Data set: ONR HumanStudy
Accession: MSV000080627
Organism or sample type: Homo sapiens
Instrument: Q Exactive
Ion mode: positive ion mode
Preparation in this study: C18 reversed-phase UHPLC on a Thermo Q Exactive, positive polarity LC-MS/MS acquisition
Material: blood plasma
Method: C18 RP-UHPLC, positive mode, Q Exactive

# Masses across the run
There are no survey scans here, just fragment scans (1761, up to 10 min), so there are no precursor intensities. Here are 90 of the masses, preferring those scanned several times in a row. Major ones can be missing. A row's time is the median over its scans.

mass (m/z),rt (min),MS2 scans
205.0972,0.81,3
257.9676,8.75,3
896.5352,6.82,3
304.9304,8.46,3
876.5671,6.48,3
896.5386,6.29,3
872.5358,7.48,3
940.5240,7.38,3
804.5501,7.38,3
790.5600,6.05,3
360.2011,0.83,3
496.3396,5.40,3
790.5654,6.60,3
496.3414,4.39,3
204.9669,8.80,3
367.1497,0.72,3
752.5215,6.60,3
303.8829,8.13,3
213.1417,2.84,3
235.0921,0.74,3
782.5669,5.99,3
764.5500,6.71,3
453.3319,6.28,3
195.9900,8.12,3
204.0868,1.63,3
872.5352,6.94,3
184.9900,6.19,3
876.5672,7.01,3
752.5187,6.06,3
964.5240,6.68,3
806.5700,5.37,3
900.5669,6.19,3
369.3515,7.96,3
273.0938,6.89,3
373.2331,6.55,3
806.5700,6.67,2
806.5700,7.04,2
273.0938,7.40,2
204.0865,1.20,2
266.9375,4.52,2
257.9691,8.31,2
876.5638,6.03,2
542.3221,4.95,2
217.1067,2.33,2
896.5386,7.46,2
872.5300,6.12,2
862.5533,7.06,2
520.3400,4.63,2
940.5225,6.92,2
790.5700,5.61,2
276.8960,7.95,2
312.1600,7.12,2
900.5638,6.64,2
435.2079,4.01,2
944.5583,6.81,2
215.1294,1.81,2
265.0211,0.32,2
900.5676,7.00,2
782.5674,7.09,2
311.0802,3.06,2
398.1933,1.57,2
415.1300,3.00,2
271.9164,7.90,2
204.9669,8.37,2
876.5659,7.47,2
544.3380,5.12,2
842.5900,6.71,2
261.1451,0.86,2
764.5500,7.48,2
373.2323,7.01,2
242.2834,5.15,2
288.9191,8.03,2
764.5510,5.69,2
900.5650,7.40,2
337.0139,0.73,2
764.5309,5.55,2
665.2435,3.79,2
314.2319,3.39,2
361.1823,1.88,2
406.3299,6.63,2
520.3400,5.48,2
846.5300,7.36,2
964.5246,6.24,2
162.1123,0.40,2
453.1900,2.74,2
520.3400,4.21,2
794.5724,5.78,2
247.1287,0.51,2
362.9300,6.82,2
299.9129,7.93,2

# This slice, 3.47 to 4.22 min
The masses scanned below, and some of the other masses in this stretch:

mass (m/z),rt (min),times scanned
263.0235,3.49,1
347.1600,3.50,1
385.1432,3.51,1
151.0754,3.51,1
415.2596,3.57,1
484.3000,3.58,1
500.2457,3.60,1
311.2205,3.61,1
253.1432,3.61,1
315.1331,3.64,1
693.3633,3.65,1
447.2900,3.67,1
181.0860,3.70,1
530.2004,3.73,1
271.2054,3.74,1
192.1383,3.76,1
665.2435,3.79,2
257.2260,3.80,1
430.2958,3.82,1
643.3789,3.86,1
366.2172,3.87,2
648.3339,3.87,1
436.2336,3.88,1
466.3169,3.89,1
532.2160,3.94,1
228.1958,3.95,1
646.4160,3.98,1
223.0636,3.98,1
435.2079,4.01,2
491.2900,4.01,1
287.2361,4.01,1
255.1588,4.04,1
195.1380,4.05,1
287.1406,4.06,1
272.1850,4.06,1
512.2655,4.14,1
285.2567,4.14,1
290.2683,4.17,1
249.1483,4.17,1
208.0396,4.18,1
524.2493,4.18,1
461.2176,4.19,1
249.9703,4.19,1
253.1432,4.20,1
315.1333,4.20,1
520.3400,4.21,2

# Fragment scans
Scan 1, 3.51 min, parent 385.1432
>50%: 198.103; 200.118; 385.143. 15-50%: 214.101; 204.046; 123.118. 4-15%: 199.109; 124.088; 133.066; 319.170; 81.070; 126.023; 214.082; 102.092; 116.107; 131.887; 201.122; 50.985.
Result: Likely formula C18H20N6O2S ([M+H]+, ion C18H21N6O2S+). Class: Benzene and substituted derivatives.
Annotated peaks:
- 81.070 = C6H9+
- 102.092 = C5H12NO+
- 116.107 = C6H14NO+
- 199.109 = C12H13N3+•
- 200.118 = C12H14N3+
- 214.101 = C9H16N3OS+
- 385.143 = C18H21N6O2S+ precursor
Ranked candidates for C18H20N6O2S [M+H]+:
- Cc1cc(C)nc(Nc2ccc(S(=O)(=O)Nc3nc(C)cc(C)n3)cc2)n1 (in silico): 0.23
- none of these: 0.77

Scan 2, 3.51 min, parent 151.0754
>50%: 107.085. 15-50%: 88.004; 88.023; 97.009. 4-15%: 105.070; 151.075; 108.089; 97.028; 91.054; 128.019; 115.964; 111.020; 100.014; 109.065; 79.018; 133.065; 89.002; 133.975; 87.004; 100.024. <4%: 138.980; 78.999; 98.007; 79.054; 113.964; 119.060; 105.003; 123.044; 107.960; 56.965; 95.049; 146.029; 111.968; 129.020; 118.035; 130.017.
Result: Likely formula C9H10O2 ([M+H]+, ion C9H11O2+). Class: Benzene and substituted derivatives.
Annotated peaks:
- 79.018 = C5H3O+
- 91.054 = C7H7+
- 97.028 = C5H5O2+
- 105.070 = C8H9+
- 107.085 = C8H11+
- 109.065 = C7H9O+
- 133.065 = C9H9O+
- 151.075 = C9H11O2+ precursor
Ranked candidates for C9H10O2 [M+H]+:
- 3,4-Dimethylbenzoic acid, Cc1ccc(C(=O)O)cc1C: 0.21
- 2,3-dimethylbenzoic acid, Cc1cccc(C(=O)O)c1C: 0.08
- 3,5-dimethylbenzoic acid, Cc1cc(C)cc(C(=O)O)c1: 0.08
- 2,4-dimethylbenzoic acid, Cc1ccc(C(=O)O)c(C)c1: 0.05
- none of these: 0.58

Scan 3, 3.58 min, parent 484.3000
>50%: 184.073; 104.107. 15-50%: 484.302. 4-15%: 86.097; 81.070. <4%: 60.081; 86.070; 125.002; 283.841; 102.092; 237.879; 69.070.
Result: Ion formula probably C22H47NO8P+. Class: Glycerophospholipids.
Annotated peaks:
- 81.070 = C6H9+
- 86.097 = C5H12N+
- 104.107 = C5H14NO+
- 184.073 = C5H15NO4P+
- 484.302 = C22H47NO8P+ precursor

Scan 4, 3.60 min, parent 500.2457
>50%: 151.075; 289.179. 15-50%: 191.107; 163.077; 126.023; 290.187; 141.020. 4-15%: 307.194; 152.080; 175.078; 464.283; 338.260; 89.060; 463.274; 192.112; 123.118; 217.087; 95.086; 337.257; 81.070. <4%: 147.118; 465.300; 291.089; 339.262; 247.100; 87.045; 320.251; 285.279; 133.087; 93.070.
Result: Likely formula C24H34O10 ([M+NH4]+, ion C24H38NO10+).
Annotated peaks:
- 81.070 = C6H9+
- 89.060 = C4H9O2+
- 95.086 = C7H11+
- 151.075 = C9H11O2+
- 191.107 = C12H15O2+
- 217.087 = C13H13O3+
- 289.179 = C18H25O3+
- 290.187 = C18H26O3+•
- 307.194 = C21H25NO+•

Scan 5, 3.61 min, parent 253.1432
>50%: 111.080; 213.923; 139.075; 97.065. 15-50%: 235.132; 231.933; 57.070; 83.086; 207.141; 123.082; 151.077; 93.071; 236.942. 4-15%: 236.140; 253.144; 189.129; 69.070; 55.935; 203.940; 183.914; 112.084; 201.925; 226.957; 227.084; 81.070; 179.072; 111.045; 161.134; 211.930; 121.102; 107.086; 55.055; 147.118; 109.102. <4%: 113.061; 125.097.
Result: Likely formula C14H20O4 ([M+H]+, ion C14H21O4+).
Annotated peaks:
- 55.055 = C4H7+
- 57.070 = C4H9+
- 69.070 = C5H9+
- 81.070 = C6H9+
- 83.086 = C6H11+
- 93.071 = C7H9+
- 97.065 = C6H9O+
- 107.086 = C8H11+
- 111.080 = C7H11O+
- 139.075 = C8H11O2+
- 147.118 = C11H15+
- 235.132 = C14H19O3+
- 236.140 = C14H20O3+•
- 253.144 = C14H21O4+ precursor

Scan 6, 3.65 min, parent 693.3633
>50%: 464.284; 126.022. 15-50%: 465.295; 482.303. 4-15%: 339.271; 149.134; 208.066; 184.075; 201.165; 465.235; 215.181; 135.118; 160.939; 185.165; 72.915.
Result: Likely formula C32H53NO12S ([M+NH4]+, ion C32H57N2O12S+). Class: Steroids and steroid derivatives.
Annotated peaks:
- 126.022 = C2H8NO3S+
- 184.075 = C12H10NO+
- 185.165 = C10H21N2O+
- 339.271 = C21H39OS+
- 465.235 = C21H37O11+
Ranked candidates for C32H53NO12S [M+NH4]+:
- CC(CCC(=O)NCCS(=O)(=O)O)C1CCC2C3C(O)CC4CC(OC5OC(C(=O)O)C(O)C(O)C5O)CCC4(C)C3CCC12C (in silico): 0.14
- CC(CCC(=O)NCCS(=O)(=O)O)C1CCC2C3CC(O)C4CC(OC5OC(C(=O)O)C(O)C(O)C5O)CCC4(C)C3CCC12C: 0.05
- CC(CCC(=O)NCCS(=O)(=O)O)C1CCC2C3CCC4CC(OC5OC(C(=O)O)C(O)C(O)C5O)CCC4(C)C3CC(O)C12C: 0.04
- none of these: 0.77

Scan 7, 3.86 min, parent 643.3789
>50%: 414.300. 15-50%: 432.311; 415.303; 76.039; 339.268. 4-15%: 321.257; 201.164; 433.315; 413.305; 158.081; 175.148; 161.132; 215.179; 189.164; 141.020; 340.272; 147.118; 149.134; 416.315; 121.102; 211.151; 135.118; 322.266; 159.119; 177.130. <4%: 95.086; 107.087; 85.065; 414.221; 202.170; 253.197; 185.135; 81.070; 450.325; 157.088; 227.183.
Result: Likely formula C32H51NO11 ([M+NH4]+, ion C32H55N2O11+). Class: Steroids and steroid derivatives.
Annotated peaks:
- 76.039 = C2H6NO2+
- 158.081 = C7H12NO3+
- 161.132 = C12H17+
- 175.148 = C13H19+
- 189.164 = C14H21+
- 201.164 = C15H21+
- 215.179 = C16H23+
- 321.257 = C24H33+
- 339.268 = C24H35O+
- 413.305 = C27H41O3+
- 414.300 = C26H40NO3+
- 416.315 = C26H42NO3+
- 432.311 = C26H42NO4+

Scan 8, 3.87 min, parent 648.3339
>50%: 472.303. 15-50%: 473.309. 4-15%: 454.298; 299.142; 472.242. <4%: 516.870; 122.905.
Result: Elutes with scan 7, and the two masses fit one molecule, C32H51NO11, as [M+NH4]+ there and [M+Na]+ here. That would make the ion C32H51NNaO11+.
Annotated peaks:
- 299.142 = C22H19O+
- 454.298 = C21H44NO9+
- 472.303 = C26H43NNaO5+
Ranked candidates for C32H51NO11 [M+Na]+:
- Glycochenodeoxycholic acid 3-glucuronide, CC(CCC(=O)NCC(=O)O)C1CCC2C3C(O)CC4CC(OC5OC(C(=O)O)C(O)C(O)C5O)CCC4(C)C3CCC12C: 0.14
- CC(CCC(=O)NCC(=O)O)C1CCC2C3CCC4CC(OC5OC(C(=O)O)C(O)C(O)C5O)CCC4(C)C3CC(O)C12C (in silico): 0.10
- none of these: 0.76

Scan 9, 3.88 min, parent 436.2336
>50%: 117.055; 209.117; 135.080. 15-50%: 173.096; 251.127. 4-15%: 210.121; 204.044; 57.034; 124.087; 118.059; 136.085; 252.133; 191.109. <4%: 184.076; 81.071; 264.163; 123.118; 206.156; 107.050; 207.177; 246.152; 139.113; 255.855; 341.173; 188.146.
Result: Likely formula C23H30O7 ([M+NH4]+, ion C23H34NO7+). Class: Benzene and substituted derivatives.
Annotated peaks:
- 57.034 = C3H5O+
- 117.055 = C5H9O3+
- 135.080 = C9H11O+
- 173.096 = C12H13O+
- 209.117 = C12H17O3+
- 251.127 = C14H19O4+
Ranked candidates for C23H30O7 [M+NH4]+:
- CC(=O)OCC(O)COc1ccc(C(C)(C)c2ccc(OCC(O)CO)cc2)cc1 (in silico): 0.20
- CC(=O)OC(CO)COc1ccc(C(C)(C)c2ccc(OCC(O)CO)cc2)cc1 (in silico): 0.04
- none of these: 0.76

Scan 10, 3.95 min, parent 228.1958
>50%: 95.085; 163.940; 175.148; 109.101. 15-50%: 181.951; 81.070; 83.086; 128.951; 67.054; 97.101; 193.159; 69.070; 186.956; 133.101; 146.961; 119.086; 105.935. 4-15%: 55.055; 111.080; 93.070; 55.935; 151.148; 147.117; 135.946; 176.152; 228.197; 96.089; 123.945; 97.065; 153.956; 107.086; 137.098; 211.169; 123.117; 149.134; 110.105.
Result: Ion formula C13H26NO2+; adduct and structure open.
Annotated peaks:
- 55.055 = C4H7+
- 67.054 = C5H7+
- 69.070 = C5H9+
- 81.070 = C6H9+
- 83.086 = C6H11+
- 93.070 = C7H9+
- 95.085 = C7H11+
- 97.065 = C6H9O+
- 97.101 = C7H13+
- 107.086 = C8H11+
- 109.101 = C8H13+
- 111.080 = C7H11O+
- 119.086 = C9H11+
- 123.117 = C9H15+
- 133.101 = C10H13+
- 147.117 = C11H15+
- 151.148 = C11H19+
- 175.148 = C13H19+
- 193.159 = C13H21O+
- 211.169 = C13H23O2+
- 228.197 = C13H26NO2+ precursor

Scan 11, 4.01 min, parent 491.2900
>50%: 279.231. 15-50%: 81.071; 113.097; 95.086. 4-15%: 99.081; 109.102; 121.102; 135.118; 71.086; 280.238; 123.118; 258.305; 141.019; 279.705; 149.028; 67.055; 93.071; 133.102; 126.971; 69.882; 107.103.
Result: Fragments with one fitting formula: 133.102 C10H13+, 123.118 C9H15+, 121.102 C9H13+, 113.097 C7H13O+, 99.081 C6H11O+, 95.086 C7H11+, 93.071 C7H9+, 81.071 C6H9+, 71.086 C5H11+, 67.055 C5H7+.

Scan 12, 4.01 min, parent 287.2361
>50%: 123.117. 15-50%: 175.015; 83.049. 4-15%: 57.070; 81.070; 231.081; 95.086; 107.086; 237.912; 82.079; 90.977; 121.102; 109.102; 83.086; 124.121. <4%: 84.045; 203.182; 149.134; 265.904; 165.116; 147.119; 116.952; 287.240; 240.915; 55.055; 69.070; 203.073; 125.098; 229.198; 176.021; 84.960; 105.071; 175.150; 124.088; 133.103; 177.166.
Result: Ion formula C20H31O+; adduct and structure open. Class: Prenol lipids.
Annotated peaks:
- 57.070 = C4H9+
- 81.070 = C6H9+
- 83.049 = C5H7O+
- 83.086 = C6H11+
- 95.086 = C7H11+
- 109.102 = C8H13+
- 121.102 = C9H13+
- 123.117 = C9H15+
- 287.240 = C20H31O+ precursor
Ranked candidates for C20H30O [M+H]+:
- Kaurenal, C=C1CC23CCC4C(C)(C=O)CCCC4(C)C2CCC1C3: 0.23
- Lobophytumin A, C=C1C=CC(C(C)CC(=O)C=C(C)C)CCC(C)=CCC1: 0.05
- CC(C=CC=C(C)CCC1=C(C)CCCC1(C)C)=CC=O: 0.04
- none of these: 0.68

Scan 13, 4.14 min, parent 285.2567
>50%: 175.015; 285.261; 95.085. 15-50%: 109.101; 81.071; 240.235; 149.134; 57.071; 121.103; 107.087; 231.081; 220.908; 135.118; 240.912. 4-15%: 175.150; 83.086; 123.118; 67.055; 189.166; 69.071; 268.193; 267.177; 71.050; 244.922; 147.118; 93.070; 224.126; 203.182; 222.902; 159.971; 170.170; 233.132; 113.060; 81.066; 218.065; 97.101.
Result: Precursor loses CH3NO to 240.235. Fragments with one fitting formula: 147.118 C11H15+, 109.101 C8H13+, 97.101 C7H13+, 95.085 C7H11+, 93.070 C7H9+, 83.086 C6H11+, 81.071 C6H9+, 71.050 C4H7O+, 69.071 C5H9+, 67.055 C5H7+, 57.071 C4H9+.

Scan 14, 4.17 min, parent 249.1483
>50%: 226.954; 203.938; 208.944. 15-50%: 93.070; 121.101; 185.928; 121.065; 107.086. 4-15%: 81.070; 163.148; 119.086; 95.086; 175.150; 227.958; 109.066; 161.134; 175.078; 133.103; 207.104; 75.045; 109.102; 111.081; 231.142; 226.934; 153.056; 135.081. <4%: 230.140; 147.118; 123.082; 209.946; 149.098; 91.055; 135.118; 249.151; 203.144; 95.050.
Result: Ion formula C15H21O3+; adduct and structure open. Some main peaks are unassigned, so the spectrum may be mixed.

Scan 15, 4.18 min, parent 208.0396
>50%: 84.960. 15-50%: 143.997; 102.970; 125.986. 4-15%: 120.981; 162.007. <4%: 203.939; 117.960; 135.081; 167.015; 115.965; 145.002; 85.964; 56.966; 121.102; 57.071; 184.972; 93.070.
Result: Probably not a sample metabolite as such: calcium adduct ion, CaC7H10N3O2+.

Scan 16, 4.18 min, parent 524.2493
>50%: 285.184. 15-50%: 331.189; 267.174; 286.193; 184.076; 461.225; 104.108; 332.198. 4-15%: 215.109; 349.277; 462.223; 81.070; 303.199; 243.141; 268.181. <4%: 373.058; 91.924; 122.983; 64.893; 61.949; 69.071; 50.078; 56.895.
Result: Ion formula probably C26H38NO10+.
Annotated peaks:
- 81.070 = C6H9+
- 184.076 = C12H10NO+
- 267.174 = C19H23O+
- 285.184 = C19H25O2+
- 286.193 = C19H26O2+•
- 331.189 = C20H27O4+
- 332.198 = C20H28O4+•
- 461.225 = C21H35NO10+•

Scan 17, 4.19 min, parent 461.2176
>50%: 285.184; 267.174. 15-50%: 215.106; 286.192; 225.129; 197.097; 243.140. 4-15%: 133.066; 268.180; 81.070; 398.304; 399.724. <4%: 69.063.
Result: Likely formula C25H32O8 ([M+H]+, ion C25H33O8+).
Annotated peaks:
- 81.070 = C6H9+
- 215.106 = C14H15O2+
- 267.174 = C19H23O+
- 285.184 = C19H25O2+
- 286.192 = C19H26O2+•

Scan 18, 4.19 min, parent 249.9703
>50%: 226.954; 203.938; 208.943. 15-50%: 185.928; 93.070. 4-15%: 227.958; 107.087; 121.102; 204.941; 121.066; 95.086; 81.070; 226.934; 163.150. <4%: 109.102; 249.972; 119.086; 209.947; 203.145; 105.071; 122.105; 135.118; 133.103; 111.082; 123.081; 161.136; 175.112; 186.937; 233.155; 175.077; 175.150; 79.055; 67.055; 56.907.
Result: Unknown.

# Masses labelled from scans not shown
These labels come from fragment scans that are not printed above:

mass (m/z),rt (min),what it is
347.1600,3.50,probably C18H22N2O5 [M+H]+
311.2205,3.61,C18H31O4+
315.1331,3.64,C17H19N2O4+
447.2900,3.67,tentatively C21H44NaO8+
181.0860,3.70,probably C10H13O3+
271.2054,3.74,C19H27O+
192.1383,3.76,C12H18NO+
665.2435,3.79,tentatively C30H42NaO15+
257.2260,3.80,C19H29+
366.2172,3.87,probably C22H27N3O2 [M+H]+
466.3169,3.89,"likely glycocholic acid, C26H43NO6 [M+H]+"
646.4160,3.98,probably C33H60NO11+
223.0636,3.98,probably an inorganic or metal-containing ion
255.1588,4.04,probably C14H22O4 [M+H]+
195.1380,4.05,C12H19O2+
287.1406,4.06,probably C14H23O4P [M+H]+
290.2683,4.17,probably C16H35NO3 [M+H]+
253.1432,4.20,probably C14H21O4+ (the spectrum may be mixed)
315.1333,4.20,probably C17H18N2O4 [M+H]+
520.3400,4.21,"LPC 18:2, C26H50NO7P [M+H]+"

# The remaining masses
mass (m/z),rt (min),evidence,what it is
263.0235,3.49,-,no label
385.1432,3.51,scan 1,probably C18H20N6O2S [M+H]+
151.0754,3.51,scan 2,probably C9H10O2 [M+H]+
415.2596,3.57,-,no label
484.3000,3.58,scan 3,tentatively C22H47NO8P+
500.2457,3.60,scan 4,probably C24H34O10 [M+NH4]+
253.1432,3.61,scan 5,probably C14H20O4 [M+H]+
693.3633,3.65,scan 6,probably C32H53NO12S [M+NH4]+
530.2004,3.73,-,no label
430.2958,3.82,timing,probably [M+H-2H2O]+ of the molecule that gives 466.3169 (likely glycocholic acid)
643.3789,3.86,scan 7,probably C32H51NO11 [M+NH4]+
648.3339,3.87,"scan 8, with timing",probably [M+Na]+ of the molecule that gives 643.3789 (C32H51NO11)
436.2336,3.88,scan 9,probably C23H30O7 [M+NH4]+
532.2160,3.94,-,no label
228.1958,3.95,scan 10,C13H26NO2+
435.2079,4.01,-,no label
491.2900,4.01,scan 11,no label
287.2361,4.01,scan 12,C20H31O+
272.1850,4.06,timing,probably [M+NH4]+ of the molecule that gives 255.1588 (C14H22O4)
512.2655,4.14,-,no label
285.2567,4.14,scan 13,no label
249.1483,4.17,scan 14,probably C15H21O3+ (the spectrum may be mixed)
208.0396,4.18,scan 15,probably a calcium adduct ion
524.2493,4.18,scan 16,tentatively C26H38NO10+
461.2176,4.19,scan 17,probably C25H32O8 [M+H]+
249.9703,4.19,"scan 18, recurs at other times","no label (perhaps background, or a peak's tail)"

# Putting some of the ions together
- At 3.86 min, 2 masses probably come from one molecule, C32H51NO11: 643.3789 [M+NH4]+ and 648.3339 [M+Na]+.
- At 3.89 min, 2 masses probably come from one molecule, likely glycocholic acid (C26H43NO6): 466.3169 [M+H]+ and 430.2958 [M+H-2H2O]+.
- At 4.04 min, 2 masses probably come from one molecule, C14H22O4: 255.1588 [M+H]+ and 272.1850 [M+NH4]+.